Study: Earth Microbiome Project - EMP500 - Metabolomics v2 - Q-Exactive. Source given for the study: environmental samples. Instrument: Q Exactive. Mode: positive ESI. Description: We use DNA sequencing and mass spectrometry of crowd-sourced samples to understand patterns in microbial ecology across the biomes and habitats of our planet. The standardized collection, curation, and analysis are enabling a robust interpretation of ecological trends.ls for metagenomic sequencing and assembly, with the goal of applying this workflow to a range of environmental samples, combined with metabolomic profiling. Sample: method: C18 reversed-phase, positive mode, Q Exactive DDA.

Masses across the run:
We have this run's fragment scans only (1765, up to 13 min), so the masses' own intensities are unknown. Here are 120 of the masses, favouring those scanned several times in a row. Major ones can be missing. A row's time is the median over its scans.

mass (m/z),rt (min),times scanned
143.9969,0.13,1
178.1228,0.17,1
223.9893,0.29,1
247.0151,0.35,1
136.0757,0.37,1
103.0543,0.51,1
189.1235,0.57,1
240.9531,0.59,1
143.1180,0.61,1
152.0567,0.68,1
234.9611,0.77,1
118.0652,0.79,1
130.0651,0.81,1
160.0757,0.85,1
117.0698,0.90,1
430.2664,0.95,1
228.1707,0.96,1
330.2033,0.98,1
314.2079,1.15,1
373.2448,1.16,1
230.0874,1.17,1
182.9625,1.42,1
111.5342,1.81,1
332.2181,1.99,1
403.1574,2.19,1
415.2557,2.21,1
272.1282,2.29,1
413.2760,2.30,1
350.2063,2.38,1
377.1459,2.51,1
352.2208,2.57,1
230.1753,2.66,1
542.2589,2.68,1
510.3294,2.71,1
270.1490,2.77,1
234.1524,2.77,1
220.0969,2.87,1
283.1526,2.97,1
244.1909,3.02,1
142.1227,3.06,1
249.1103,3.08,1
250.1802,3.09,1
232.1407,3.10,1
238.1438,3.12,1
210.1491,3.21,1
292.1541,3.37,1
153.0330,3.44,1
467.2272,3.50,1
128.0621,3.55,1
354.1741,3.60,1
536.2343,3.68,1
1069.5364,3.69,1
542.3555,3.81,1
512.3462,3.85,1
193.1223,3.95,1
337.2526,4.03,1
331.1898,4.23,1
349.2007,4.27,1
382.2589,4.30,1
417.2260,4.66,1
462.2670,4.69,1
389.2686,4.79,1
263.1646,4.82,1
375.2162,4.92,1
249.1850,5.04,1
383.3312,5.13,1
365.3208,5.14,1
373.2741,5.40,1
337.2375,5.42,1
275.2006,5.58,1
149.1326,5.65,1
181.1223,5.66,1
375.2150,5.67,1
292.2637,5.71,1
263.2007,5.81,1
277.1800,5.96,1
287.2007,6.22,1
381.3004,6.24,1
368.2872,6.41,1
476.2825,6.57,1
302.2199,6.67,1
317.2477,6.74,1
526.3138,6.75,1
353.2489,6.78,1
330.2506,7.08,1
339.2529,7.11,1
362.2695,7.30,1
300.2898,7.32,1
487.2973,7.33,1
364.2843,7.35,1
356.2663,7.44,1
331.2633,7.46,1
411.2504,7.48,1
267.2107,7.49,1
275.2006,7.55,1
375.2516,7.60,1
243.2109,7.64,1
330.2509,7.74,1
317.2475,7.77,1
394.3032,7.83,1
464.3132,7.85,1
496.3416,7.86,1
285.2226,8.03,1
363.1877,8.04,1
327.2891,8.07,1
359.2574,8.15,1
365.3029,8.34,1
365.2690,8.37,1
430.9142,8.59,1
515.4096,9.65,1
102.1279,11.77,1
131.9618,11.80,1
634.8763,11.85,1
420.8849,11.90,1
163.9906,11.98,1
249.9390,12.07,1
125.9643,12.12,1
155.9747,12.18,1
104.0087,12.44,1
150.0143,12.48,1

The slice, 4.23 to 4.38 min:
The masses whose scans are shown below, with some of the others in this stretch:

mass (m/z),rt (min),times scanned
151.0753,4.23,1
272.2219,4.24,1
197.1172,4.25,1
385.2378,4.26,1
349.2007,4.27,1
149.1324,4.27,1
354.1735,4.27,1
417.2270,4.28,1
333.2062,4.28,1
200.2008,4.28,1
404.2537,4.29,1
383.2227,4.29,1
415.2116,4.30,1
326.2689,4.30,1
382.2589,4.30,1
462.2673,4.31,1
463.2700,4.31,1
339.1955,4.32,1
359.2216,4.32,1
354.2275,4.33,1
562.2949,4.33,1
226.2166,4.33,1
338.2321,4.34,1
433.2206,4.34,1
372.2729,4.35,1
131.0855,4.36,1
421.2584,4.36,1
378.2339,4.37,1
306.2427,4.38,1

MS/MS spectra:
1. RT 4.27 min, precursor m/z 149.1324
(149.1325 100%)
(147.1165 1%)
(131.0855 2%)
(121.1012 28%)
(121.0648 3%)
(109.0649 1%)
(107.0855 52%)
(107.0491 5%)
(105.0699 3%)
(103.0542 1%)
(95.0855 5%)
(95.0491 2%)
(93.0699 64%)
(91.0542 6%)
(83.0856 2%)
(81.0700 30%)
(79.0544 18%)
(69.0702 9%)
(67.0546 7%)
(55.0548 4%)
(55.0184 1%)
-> Ion formula C11H17+; adduct and structure open. (p = 1.00).
Assigned peaks:
149.1325 C11H17+ (precursor)
121.1012 C9H13+
107.0855 C8H11+
105.0699 C8H9+
95.0855 C7H11+
93.0699 C7H9+
91.0542 C7H7+
81.0700 C6H9+
79.0544 C6H7+
69.0702 C5H9+
67.0546 C5H7+
55.0548 C4H7+

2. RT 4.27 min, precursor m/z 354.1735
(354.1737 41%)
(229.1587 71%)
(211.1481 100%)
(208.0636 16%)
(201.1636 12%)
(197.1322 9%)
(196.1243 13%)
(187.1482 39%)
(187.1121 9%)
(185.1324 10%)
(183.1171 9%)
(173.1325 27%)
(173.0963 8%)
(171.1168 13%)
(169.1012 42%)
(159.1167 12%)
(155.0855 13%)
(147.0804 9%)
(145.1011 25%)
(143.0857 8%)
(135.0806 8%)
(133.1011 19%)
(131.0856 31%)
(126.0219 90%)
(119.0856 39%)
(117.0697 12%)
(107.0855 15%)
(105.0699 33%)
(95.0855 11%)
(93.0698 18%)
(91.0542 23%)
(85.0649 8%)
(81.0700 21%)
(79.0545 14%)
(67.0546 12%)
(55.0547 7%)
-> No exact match. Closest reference: FA 20:5 amide of taurine ([M+H]+ 410.2360), shifted by -56.0626 (-C4H8). 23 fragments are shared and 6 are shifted. Likely C18H27NO4S, observed as [M+H]+. The scaffold is a hypothesis.
Assigned peaks:
354.1737 C18H28NO4S+ (precursor)
229.1587 C16H21O+
211.1481 C16H19+
201.1636 C15H21+
197.1322 C15H17+
187.1482 C14H19+
185.1324 C14H17+
183.1171 C14H15+
173.1325 C13H17+
171.1168 C13H15+
169.1012 C13H13+
159.1167 C12H15+
155.0855 C12H11+
145.1011 C11H13+
143.0857 C11H11+
126.0219 C2H8NO3S+
119.0856 C9H11+
117.0697 C9H9+
107.0855 C8H11+
105.0699 C8H9+
95.0855 C7H11+
93.0698 C7H9+
91.0542 C7H7+
81.0700 C6H9+
79.0545 C6H7+

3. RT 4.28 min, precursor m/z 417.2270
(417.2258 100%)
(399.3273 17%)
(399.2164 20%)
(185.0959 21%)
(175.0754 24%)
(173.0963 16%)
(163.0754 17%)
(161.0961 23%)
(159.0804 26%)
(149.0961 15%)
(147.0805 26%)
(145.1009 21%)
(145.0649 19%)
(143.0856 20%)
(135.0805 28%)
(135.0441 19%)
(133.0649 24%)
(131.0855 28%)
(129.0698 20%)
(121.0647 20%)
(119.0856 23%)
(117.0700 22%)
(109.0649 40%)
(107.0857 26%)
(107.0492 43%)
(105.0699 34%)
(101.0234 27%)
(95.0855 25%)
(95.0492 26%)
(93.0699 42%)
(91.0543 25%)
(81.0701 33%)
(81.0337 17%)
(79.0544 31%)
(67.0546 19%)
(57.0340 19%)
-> Tentative composition C24H33O6+. Another ion of the same compound would help confirm this. (p = 0.71).
Assigned peaks:
417.2258 C24H33O6+ (precursor)
399.2164 C24H31O5+
185.0959 C13H13O+
175.0754 C11H11O2+
173.0963 C12H13O+
163.0754 C10H11O2+
161.0961 C11H13O+
159.0804 C11H11O+
149.0961 C10H13O+
147.0805 C10H11O+
145.1009 C11H13+
145.0649 C10H9O+
143.0856 C11H11+
135.0805 C9H11O+
135.0441 C8H7O2+
133.0649 C9H9O+
129.0698 C10H9+
121.0647 C8H9O+
119.0856 C9H11+
117.0700 C9H9+
109.0649 C7H9O+
107.0857 C8H11+
107.0492 C7H7O+
105.0699 C8H9+
101.0234 C4H5O3+
95.0855 C7H11+
95.0492 C6H7O+
93.0699 C7H9+
91.0543 C7H7+
81.0701 C6H9+
81.0337 C5H5O+
79.0544 C6H7+
67.0546 C5H7+
57.0340 C3H5O+

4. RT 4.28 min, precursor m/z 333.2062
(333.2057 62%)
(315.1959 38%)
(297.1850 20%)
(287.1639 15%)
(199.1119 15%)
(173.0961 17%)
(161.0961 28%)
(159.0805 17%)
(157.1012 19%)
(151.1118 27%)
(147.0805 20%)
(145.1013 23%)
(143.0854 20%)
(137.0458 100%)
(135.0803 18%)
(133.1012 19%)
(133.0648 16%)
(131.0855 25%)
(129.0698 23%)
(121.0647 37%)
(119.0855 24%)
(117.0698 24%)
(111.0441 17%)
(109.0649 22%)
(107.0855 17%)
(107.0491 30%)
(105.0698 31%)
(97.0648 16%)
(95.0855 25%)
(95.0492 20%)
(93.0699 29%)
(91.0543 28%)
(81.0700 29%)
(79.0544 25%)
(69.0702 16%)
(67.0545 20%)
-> Ion formula C20H29O4+; adduct and structure open. (p = 1.00).
Assigned peaks:
333.2057 C20H29O4+ (precursor)
315.1959 C20H27O3+
297.1850 C20H25O2+
287.1639 C18H23O3+
199.1119 C14H15O+
173.0961 C12H13O+
161.0961 C11H13O+
159.0805 C11H11O+
157.1012 C12H13+
151.1118 C10H15O+
147.0805 C10H11O+
145.1013 C11H13+
143.0854 C11H11+
135.0803 C9H11O+
133.0648 C9H9O+
129.0698 C10H9+
121.0647 C8H9O+
119.0855 C9H11+
117.0698 C9H9+
111.0441 C6H7O2+
109.0649 C7H9O+
107.0855 C8H11+
107.0491 C7H7O+
105.0698 C8H9+
97.0648 C6H9O+
95.0855 C7H11+
95.0492 C6H7O+
93.0699 C7H9+
91.0543 C7H7+
81.0700 C6H9+
79.0544 C6H7+
69.0702 C5H9+
67.0545 C5H7+

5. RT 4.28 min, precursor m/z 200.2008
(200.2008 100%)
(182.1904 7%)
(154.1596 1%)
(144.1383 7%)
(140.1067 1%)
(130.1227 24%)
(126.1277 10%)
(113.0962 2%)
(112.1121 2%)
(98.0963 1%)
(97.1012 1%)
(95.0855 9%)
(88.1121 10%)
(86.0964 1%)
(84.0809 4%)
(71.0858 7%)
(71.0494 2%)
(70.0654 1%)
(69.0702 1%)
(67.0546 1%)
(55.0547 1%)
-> Ion C12H26NO+, likely [M+H]+ of C12H25NO; structure open. (p = 0.97).
Assigned peaks:
200.2008 C12H26NO+ (precursor)
182.1904 C12H24N+
144.1383 C8H18NO+
130.1227 C7H16NO+
126.1277 C8H16N+
113.0962 C7H13O+
112.1121 C7H14N+
95.0855 C7H11+
88.1121 C5H14N+
86.0964 C5H12N+
84.0809 C5H10N+
71.0858 C5H11+
71.0494 C4H7O+
70.0654 C4H8N+
69.0702 C5H9+

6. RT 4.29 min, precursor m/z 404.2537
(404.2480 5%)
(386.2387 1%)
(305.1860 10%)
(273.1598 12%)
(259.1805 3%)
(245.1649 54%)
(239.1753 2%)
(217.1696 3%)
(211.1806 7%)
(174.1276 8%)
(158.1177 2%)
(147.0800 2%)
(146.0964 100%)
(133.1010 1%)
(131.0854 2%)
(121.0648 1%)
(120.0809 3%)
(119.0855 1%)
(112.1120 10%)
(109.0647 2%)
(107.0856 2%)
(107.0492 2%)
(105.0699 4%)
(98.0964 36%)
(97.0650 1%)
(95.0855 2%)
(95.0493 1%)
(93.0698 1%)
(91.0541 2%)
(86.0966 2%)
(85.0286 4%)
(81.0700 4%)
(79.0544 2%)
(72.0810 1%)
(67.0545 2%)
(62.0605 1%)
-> By mass alone: 174.1276 C12H16N+, 146.0964 C10H12N+, 112.1120 C7H14N+, 98.0964 C6H12N+. Candidate ion formulas, none certain: C22H34N3O4+ 0.13; C18H40NNaO5P+ 0.08. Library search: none.

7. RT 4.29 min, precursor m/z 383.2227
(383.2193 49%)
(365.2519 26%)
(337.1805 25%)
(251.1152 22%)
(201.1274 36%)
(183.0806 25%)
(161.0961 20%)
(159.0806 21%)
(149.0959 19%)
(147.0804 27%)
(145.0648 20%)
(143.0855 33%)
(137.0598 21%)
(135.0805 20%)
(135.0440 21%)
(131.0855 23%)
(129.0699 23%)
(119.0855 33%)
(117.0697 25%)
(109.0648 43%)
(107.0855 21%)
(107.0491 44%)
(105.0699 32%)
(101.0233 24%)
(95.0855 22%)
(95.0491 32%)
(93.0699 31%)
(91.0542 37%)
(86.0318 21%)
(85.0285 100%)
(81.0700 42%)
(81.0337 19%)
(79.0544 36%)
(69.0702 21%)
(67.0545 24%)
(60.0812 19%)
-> Tentative composition C24H31O4+. This scan alone may not settle the call. (p = 0.87).
Ranked candidates for C24H30O4 [M+H]+:
3,12-Dioxochola-1,4,9(11)-trien-24-oic Acid, CC(CCC(=O)O)C1CCC2C3CCC4=CC(=O)C=CC4(C)C3=CC(=O)C12C, p=0.15
other, p=0.85
Assigned peaks:
383.2193 C24H31O4+ (precursor)
337.1805 C22H25O3+
201.1274 C14H17O+
183.0806 C13H11O+
161.0961 C11H13O+
159.0806 C11H11O+
149.0959 C10H13O+
147.0804 C10H11O+
145.0648 C10H9O+
143.0855 C11H11+
137.0598 C8H9O2+
135.0805 C9H11O+
135.0440 C8H7O2+
129.0699 C10H9+
119.0855 C9H11+
117.0697 C9H9+
109.0648 C7H9O+
107.0855 C8H11+
107.0491 C7H7O+
105.0699 C8H9+
101.0233 C4H5O3+
95.0855 C7H11+
95.0491 C6H7O+
93.0699 C7H9+
91.0542 C7H7+
85.0285 C4H5O2+
81.0700 C6H9+
81.0337 C5H5O+
79.0544 C6H7+
69.0702 C5H9+
67.0545 C5H7+

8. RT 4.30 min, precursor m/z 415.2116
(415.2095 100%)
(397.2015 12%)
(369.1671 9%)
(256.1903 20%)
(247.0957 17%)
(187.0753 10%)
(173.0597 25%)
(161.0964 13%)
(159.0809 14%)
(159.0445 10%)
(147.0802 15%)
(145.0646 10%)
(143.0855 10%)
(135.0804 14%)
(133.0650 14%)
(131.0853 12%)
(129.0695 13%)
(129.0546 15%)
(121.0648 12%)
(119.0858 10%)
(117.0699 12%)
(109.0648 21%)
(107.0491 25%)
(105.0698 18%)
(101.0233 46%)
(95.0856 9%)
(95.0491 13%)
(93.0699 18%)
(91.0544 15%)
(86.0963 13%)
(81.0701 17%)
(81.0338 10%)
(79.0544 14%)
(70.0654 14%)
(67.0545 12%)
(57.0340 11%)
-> Mass differences fit H2O to 397.2015. By mass alone: 143.0855 C11H11+, 135.0804 C9H11O+, 129.0695 C10H9+, 129.0546 C6H9O3+, 121.0648 C8H9O+, 119.0858 C9H11+, 117.0699 C9H9+, 109.0648 C7H9O+, 107.0491 C7H7O+, 105.0698 C8H9+, 101.0233 C4H5O3+, 95.0856 C7H11+, 95.0491 C6H7O+, 93.0699 C7H9+, 91.0544 C7H7+, 86.0963 C5H12N+, 81.0701 C6H9+, 81.0338 C5H5O+, 79.0544 C6H7+, 70.0654 C4H8N+, 67.0545 C5H7+, 57.0340 C3H5O+. Possible markers: 91.0544 (benzyl or tropylium), 86.0963 (leucine or isoleucine immonium), 70.0654 (proline immonium). No formula scored well. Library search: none.

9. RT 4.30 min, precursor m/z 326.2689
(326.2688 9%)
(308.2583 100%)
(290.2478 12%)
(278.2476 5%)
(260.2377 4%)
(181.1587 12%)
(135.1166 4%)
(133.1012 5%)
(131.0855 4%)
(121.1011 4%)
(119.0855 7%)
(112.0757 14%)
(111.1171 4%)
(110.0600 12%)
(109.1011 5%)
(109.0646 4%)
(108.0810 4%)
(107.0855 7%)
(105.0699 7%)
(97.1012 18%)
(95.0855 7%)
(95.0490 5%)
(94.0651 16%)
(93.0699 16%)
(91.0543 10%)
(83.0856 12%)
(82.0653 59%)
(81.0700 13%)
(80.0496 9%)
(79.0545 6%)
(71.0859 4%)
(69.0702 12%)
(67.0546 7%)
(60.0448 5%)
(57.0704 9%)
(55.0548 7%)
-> Tentatively the lipid SPB 19:3;O3 (C19H35NO3, [M+H]+). (p = 0.75).
Assigned peaks:
326.2688 C19H36NO3+ (precursor)
308.2583 C19H34NO2+
290.2478 C19H32NO+
278.2476 C18H32NO+
181.1587 C12H21O+
121.1011 C9H13+
119.0855 C9H11+
112.0757 C6H10NO+
110.0600 C6H8NO+
109.1011 C8H13+
109.0646 C7H9O+
107.0855 C8H11+
105.0699 C8H9+
97.1012 C7H13+
95.0855 C7H11+
95.0490 C6H7O+
94.0651 C6H8N+
93.0699 C7H9+
91.0543 C7H7+
83.0856 C6H11+
82.0653 C5H8N+
81.0700 C6H9+
80.0496 C5H6N+
79.0545 C6H7+
71.0859 C5H11+
69.0702 C5H9+
67.0546 C5H7+
60.0448 C2H6NO+
57.0704 C4H9+
55.0548 C4H7+

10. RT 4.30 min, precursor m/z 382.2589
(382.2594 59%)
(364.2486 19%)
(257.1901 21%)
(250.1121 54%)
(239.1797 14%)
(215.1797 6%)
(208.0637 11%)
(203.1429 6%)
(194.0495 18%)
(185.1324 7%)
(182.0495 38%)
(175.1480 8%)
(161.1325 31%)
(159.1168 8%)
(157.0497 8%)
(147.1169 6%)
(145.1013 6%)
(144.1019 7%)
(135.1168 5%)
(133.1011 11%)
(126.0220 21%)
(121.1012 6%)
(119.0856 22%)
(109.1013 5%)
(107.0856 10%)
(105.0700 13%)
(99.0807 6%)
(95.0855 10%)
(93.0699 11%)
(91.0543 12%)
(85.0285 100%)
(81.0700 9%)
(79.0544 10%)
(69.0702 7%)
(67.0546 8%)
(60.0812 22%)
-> Lipid: CAR 14:3;O (C21H35NO5, [M+H]+).
Assigned peaks:
382.2594 C21H36NO5+ (precursor)
364.2486 C21H34NO4+
257.1901 C18H25O+
239.1797 C18H23+
215.1797 C16H23+
203.1429 C14H19O+
185.1324 C14H17+
175.1480 C13H19+
161.1325 C12H17+
159.1168 C12H15+
157.0497 C7H9O4+
147.1169 C11H15+
145.1013 C11H13+
144.1019 C7H14NO2+
135.1168 C10H15+
121.1012 C9H13+
119.0856 C9H11+
109.1013 C8H13+
107.0856 C8H11+
105.0700 C8H9+
99.0807 C6H11O+
95.0855 C7H11+
93.0699 C7H9+
91.0543 C7H7+
85.0285 C4H5O2+
81.0700 C6H9+
79.0544 C6H7+
69.0702 C5H9+
67.0546 C5H7+
60.0812 C3H10N+

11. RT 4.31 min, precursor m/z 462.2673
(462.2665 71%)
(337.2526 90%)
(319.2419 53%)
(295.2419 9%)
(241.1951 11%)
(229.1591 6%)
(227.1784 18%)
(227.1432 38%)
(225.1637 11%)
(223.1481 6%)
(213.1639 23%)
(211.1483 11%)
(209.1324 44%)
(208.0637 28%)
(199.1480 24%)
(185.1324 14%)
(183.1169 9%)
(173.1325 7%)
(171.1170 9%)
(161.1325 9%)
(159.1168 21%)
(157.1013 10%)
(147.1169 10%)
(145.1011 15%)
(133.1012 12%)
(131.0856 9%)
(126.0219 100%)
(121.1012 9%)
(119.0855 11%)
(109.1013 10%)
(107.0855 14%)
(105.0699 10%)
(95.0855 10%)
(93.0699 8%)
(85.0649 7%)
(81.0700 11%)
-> Tentative composition C26H40NO4S+. (p = 0.64).
Assigned peaks:
462.2665 C26H40NO4S+ (precursor)
337.2526 C24H33O+
319.2419 C24H31+
295.2419 C22H31+
241.1951 C18H25+
229.1591 C16H21O+
227.1432 C16H19O+
225.1637 C17H21+
223.1481 C17H19+
213.1639 C16H21+
211.1483 C16H19+
209.1324 C16H17+
208.0637 C7H14NO4S+
199.1480 C15H19+
185.1324 C14H17+
183.1169 C14H15+
173.1325 C13H17+
171.1170 C13H15+
161.1325 C12H17+
159.1168 C12H15+
157.1013 C12H13+
147.1169 C11H15+
145.1011 C11H13+
126.0219 C2H8NO3S+
121.1012 C9H13+
119.0855 C9H11+
109.1013 C8H13+
107.0855 C8H11+
105.0699 C8H9+
95.0855 C7H11+
93.0699 C7H9+
85.0649 C5H9O+
81.0700 C6H9+

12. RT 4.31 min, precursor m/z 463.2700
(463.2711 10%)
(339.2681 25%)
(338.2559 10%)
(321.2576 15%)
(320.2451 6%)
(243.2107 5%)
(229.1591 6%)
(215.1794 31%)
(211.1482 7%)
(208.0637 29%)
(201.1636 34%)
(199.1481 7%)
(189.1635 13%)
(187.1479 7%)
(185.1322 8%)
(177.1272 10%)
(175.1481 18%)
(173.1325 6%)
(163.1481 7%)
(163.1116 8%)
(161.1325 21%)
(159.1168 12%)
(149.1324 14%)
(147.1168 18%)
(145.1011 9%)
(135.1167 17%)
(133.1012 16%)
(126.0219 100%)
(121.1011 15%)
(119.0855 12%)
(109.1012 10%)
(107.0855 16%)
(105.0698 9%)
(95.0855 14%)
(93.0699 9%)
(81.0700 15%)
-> By mass alone: 173.1325 C13H17+, 163.1481 C12H19+, 163.1116 C11H15O+, 161.1325 C12H17+, 159.1168 C12H15+, 149.1324 C11H17+, 147.1168 C11H15+, 145.1011 C11H13+, 135.1167 C10H15+, 121.1011 C9H13+, 119.0855 C9H11+, 109.1012 C8H13+, 107.0855 C8H11+, 105.0698 C8H9+, 95.0855 C7H11+, 93.0699 C7H9+, 81.0700 C6H9+. No formula scored well. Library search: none.

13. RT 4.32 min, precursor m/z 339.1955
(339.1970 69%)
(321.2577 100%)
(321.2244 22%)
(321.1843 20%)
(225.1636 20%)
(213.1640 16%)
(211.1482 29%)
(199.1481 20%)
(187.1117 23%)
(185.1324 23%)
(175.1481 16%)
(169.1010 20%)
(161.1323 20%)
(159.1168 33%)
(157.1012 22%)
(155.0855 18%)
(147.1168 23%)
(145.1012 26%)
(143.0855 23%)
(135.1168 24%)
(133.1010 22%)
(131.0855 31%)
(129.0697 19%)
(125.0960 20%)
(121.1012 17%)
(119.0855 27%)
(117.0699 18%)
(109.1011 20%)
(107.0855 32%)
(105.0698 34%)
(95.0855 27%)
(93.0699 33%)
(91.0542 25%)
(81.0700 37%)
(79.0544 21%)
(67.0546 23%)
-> Ion formula C22H27O3+; adduct and structure open. This scan alone may not settle the call. (p = 0.98).
Assigned peaks:
339.1970 C22H27O3+ (precursor)
321.1843 C22H25O2+
225.1636 C17H21+
213.1640 C16H21+
211.1482 C16H19+
199.1481 C15H19+
187.1117 C13H15O+
185.1324 C14H17+
175.1481 C13H19+
169.1010 C13H13+
161.1323 C12H17+
159.1168 C12H15+
157.1012 C12H13+
155.0855 C12H11+
147.1168 C11H15+
145.1012 C11H13+
143.0855 C11H11+
135.1168 C10H15+
129.0697 C10H9+
125.0960 C8H13O+
121.1012 C9H13+
119.0855 C9H11+
117.0699 C9H9+
109.1011 C8H13+
107.0855 C8H11+
105.0698 C8H9+
95.0855 C7H11+
93.0699 C7H9+
91.0542 C7H7+
81.0700 C6H9+
79.0544 C6H7+
67.0546 C5H7+

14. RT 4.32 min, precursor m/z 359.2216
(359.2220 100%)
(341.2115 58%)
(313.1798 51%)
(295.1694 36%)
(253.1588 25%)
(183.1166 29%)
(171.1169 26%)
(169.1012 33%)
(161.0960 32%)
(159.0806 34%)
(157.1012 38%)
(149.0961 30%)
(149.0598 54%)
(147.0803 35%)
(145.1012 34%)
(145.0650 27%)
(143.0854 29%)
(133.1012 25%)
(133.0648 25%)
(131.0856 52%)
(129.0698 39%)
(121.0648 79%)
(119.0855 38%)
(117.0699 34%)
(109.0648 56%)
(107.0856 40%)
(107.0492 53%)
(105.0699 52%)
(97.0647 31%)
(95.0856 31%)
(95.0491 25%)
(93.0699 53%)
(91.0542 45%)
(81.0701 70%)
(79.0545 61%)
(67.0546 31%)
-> Ion formula C22H31O4+; adduct and structure open. (p = 1.00).
Ranked candidates for C22H30O4 [M+H]+:
Canrenoic acid, CC12CCC(=O)C=C1C=CC1C2CCC2(C)C1CCC2(O)CCC(=O)O, p=0.48
other, p=0.52
Assigned peaks:
359.2220 C22H31O4+ (precursor)
341.2115 C22H29O3+
313.1798 C20H25O3+
295.1694 C20H23O2+
253.1588 C18H21O+
183.1166 C14H15+
171.1169 C13H15+
169.1012 C13H13+
161.0960 C11H13O+
159.0806 C11H11O+
157.1012 C12H13+
149.0961 C10H13O+
149.0598 C9H9O2+
147.0803 C10H11O+
145.1012 C11H13+
145.0650 C10H9O+
143.0854 C11H11+
133.0648 C9H9O+
129.0698 C10H9+
121.0648 C8H9O+
119.0855 C9H11+
117.0699 C9H9+
109.0648 C7H9O+
107.0856 C8H11+
107.0492 C7H7O+
105.0699 C8H9+
97.0647 C6H9O+
95.0856 C7H11+
95.0491 C6H7O+
93.0699 C7H9+
91.0542 C7H7+
81.0701 C6H9+
79.0545 C6H7+
67.0546 C5H7+

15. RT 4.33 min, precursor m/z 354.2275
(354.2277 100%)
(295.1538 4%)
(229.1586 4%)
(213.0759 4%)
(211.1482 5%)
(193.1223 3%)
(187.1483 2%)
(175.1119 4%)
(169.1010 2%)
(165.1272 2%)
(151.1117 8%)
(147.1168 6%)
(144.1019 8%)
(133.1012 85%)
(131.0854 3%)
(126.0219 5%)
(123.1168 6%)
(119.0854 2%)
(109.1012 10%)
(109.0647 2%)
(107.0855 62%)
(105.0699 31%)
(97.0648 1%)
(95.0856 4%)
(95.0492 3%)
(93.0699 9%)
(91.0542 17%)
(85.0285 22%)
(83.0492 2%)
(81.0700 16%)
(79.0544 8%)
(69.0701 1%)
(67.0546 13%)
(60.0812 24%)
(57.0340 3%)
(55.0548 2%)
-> Ion C19H32NO5+, likely [M+H]+ of C19H31NO5; structure open. (p = 0.91). Class: Fatty Acyls.
Ranked candidates for C19H31NO5 [M+H]+:
CCC=CCC1C(=O)CCC1CC(=O)OC(CC(=O)[O-])C[N+](C)(C)C (in silico), p=0.18
other, p=0.82
Assigned peaks:
354.2277 C19H32NO5+ (precursor)
295.1538 C16H23O5+
229.1586 C16H21O+
213.0759 C10H13O5+
211.1482 C16H19+
175.1119 C12H15O+
151.1117 C10H15O+
147.1168 C11H15+
144.1019 C7H14NO2+
123.1168 C9H15+
109.1012 C8H13+
107.0855 C8H11+
105.0699 C8H9+
95.0856 C7H11+
93.0699 C7H9+
91.0542 C7H7+
85.0285 C4H5O2+
81.0700 C6H9+
79.0544 C6H7+
67.0546 C5H7+
60.0812 C3H10N+

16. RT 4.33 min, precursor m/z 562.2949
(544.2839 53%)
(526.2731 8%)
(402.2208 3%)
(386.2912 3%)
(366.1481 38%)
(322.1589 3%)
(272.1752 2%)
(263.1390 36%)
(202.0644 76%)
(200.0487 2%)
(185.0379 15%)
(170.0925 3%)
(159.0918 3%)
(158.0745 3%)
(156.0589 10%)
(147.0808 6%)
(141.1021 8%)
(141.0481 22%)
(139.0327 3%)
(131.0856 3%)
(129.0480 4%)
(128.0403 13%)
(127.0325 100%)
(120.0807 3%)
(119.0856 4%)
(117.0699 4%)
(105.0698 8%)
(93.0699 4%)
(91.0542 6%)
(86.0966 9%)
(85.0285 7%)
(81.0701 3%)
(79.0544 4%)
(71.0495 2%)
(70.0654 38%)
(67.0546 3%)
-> Mass differences fit H2O to 544.2839. Candidate ion formulas, none certain: C29H44N3O6S+ 0.77. If right, neutral C29H43N3O6S, [M+H]+. Under C29H44N3O6S+: peaks explained: 544.2839 C29H42N3O5S+, 526.2731 C29H40N3O4S+, 366.1481 C17H24N3O4S+, 263.1390 C14H19N2O3+, 156.0589 C6H10N3S+, 147.0808 C10H11O+, 141.1021 C7H13N2O+, 141.0481 C6H9N2S+, 127.0325 C5H7N2S+, 119.0856 C9H11+, 105.0698 C8H9+, 93.0699 C7H9+, 91.0542 C7H7+, 86.0966 C5H12N+, 85.0285 C4H5O2+, 70.0654 C4H8N+. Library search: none.

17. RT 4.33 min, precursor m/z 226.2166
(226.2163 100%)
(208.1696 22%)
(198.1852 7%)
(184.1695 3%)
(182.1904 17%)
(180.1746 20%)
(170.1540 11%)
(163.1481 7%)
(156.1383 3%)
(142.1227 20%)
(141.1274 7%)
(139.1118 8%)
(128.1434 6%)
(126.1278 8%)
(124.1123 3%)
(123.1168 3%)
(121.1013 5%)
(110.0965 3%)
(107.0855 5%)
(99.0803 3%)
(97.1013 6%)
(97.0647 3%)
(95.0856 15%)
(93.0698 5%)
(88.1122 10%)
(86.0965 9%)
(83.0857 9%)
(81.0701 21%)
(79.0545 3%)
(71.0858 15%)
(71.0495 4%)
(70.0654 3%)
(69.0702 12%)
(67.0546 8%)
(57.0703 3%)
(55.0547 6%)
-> Ion C14H28NO+, likely [M+H]+ of C14H27NO; structure open. (p = 0.81).
Assigned peaks:
226.2163 C14H28NO+ (precursor)
198.1852 C12H24NO+
184.1695 C11H22NO+
182.1904 C12H24N+
180.1746 C12H22N+
170.1540 C10H20NO+
163.1481 C12H19+
156.1383 C9H18NO+
142.1227 C8H16NO+
141.1274 C9H17O+
139.1118 C9H15O+
128.1434 C8H18N+
126.1278 C8H16N+
124.1123 C8H14N+
123.1168 C9H15+
121.1013 C9H13+
110.0965 C7H12N+
107.0855 C8H11+
99.0803 C6H11O+
97.1013 C7H13+
97.0647 C6H9O+
95.0856 C7H11+
93.0698 C7H9+
88.1122 C5H14N+
86.0965 C5H12N+
83.0857 C6H11+
81.0701 C6H9+
79.0545 C6H7+
71.0858 C5H11+
71.0495 C4H7O+
70.0654 C4H8N+
69.0702 C5H9+
67.0546 C5H7+
57.0703 C4H9+
55.0547 C4H7+

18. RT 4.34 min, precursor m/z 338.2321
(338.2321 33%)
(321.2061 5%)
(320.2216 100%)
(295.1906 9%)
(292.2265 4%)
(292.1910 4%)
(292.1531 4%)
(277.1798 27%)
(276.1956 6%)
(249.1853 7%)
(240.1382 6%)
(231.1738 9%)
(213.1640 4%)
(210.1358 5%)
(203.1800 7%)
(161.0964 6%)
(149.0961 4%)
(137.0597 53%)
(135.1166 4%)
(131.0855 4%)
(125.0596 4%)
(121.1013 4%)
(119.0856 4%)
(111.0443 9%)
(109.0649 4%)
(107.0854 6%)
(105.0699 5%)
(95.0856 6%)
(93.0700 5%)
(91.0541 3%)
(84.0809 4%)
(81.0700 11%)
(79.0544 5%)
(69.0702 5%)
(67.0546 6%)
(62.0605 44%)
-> Ion C19H32NO4+, likely [M+H]+ of C19H31NO4; structure open. (p = 0.76).
Assigned peaks:
338.2321 C19H32NO4+ (precursor)
321.2061 C19H29O4+
320.2216 C19H30NO3+
295.1906 C17H27O4+
292.2265 C18H30NO2+
277.1798 C17H25O3+
276.1956 C17H26NO2+
249.1853 C16H25O2+
240.1382 C16H18NO+
231.1738 C16H23O+
203.1800 C15H23+
161.0964 C11H13O+
137.0597 C8H9O2+
125.0596 C7H9O2+
121.1013 C9H13+
119.0856 C9H11+
111.0443 C6H7O2+
109.0649 C7H9O+
107.0854 C8H11+
105.0699 C8H9+
95.0856 C7H11+
93.0700 C7H9+
84.0809 C5H10N+
81.0700 C6H9+
79.0544 C6H7+
69.0702 C5H9+
67.0546 C5H7+
62.0605 C2H8NO+

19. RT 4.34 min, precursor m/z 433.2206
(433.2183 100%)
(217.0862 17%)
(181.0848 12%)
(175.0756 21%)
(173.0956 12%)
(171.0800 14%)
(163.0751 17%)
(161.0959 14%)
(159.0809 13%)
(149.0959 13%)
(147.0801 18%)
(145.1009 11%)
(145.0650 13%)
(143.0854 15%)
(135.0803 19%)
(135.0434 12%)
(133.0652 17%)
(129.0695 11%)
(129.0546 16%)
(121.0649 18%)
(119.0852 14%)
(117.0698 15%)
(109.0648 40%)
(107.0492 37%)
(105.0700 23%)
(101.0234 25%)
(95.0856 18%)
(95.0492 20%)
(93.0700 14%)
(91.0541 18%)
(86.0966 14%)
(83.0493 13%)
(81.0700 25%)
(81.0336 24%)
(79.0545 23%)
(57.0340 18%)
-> By mass alone: 149.0959 C10H13O+, 145.1009 C11H13+, 143.0854 C11H11+, 135.0803 C9H11O+, 129.0695 C10H9+, 129.0546 C6H9O3+, 121.0649 C8H9O+, 119.0852 C9H11+, 117.0698 C9H9+, 109.0648 C7H9O+, 107.0492 C7H7O+, 105.0700 C8H9+, 101.0234 C4H5O3+, 95.0856 C7H11+, 95.0492 C6H7O+, 93.0700 C7H9+, 91.0541 C7H7+, 86.0966 C5H12N+, 83.0493 C5H7O+, 81.0700 C6H9+, 81.0336 C5H5O+, 79.0545 C6H7+, 57.0340 C3H5O+. Possible markers: 91.0541 (benzyl or tropylium), 86.0966 (leucine or isoleucine immonium). No formula scored well. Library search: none.

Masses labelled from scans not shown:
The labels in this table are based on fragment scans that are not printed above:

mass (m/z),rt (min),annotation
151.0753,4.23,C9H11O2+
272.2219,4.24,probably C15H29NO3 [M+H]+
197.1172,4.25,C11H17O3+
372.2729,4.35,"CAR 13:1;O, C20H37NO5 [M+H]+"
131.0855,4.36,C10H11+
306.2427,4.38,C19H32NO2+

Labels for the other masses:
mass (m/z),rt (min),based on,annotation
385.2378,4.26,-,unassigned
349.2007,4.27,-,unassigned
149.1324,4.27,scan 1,C11H17+
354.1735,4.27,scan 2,probably C18H27NO4S [M+H]+
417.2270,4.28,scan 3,tentatively C24H33O6+
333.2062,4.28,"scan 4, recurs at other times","C20H29O4+ (perhaps background, or a peak's tail)"
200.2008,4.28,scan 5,probably C12H25NO [M+H]+
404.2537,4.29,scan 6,unassigned
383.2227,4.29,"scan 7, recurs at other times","tentatively C24H31O4+ (perhaps background, or a peak's tail)"
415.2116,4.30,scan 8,unassigned
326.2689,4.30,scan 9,"tentatively SPB 19:3;O3, C19H35NO3 [M+H]+"
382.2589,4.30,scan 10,"CAR 14:3;O, C21H35NO5 [M+H]+"
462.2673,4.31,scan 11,tentatively C26H40NO4S+
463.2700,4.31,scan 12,unassigned
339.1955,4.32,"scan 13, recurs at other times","probably C22H27O3+ (perhaps background, or a peak's tail)"
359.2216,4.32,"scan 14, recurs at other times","C22H31O4+ (perhaps background, or a peak's tail)"
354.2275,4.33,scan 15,probably C19H31NO5 [M+H]+
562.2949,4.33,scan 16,unassigned
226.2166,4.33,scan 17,probably C14H27NO [M+H]+
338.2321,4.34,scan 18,probably C19H31NO4 [M+H]+
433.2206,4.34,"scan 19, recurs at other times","unassigned (perhaps background, or a peak's tail)"
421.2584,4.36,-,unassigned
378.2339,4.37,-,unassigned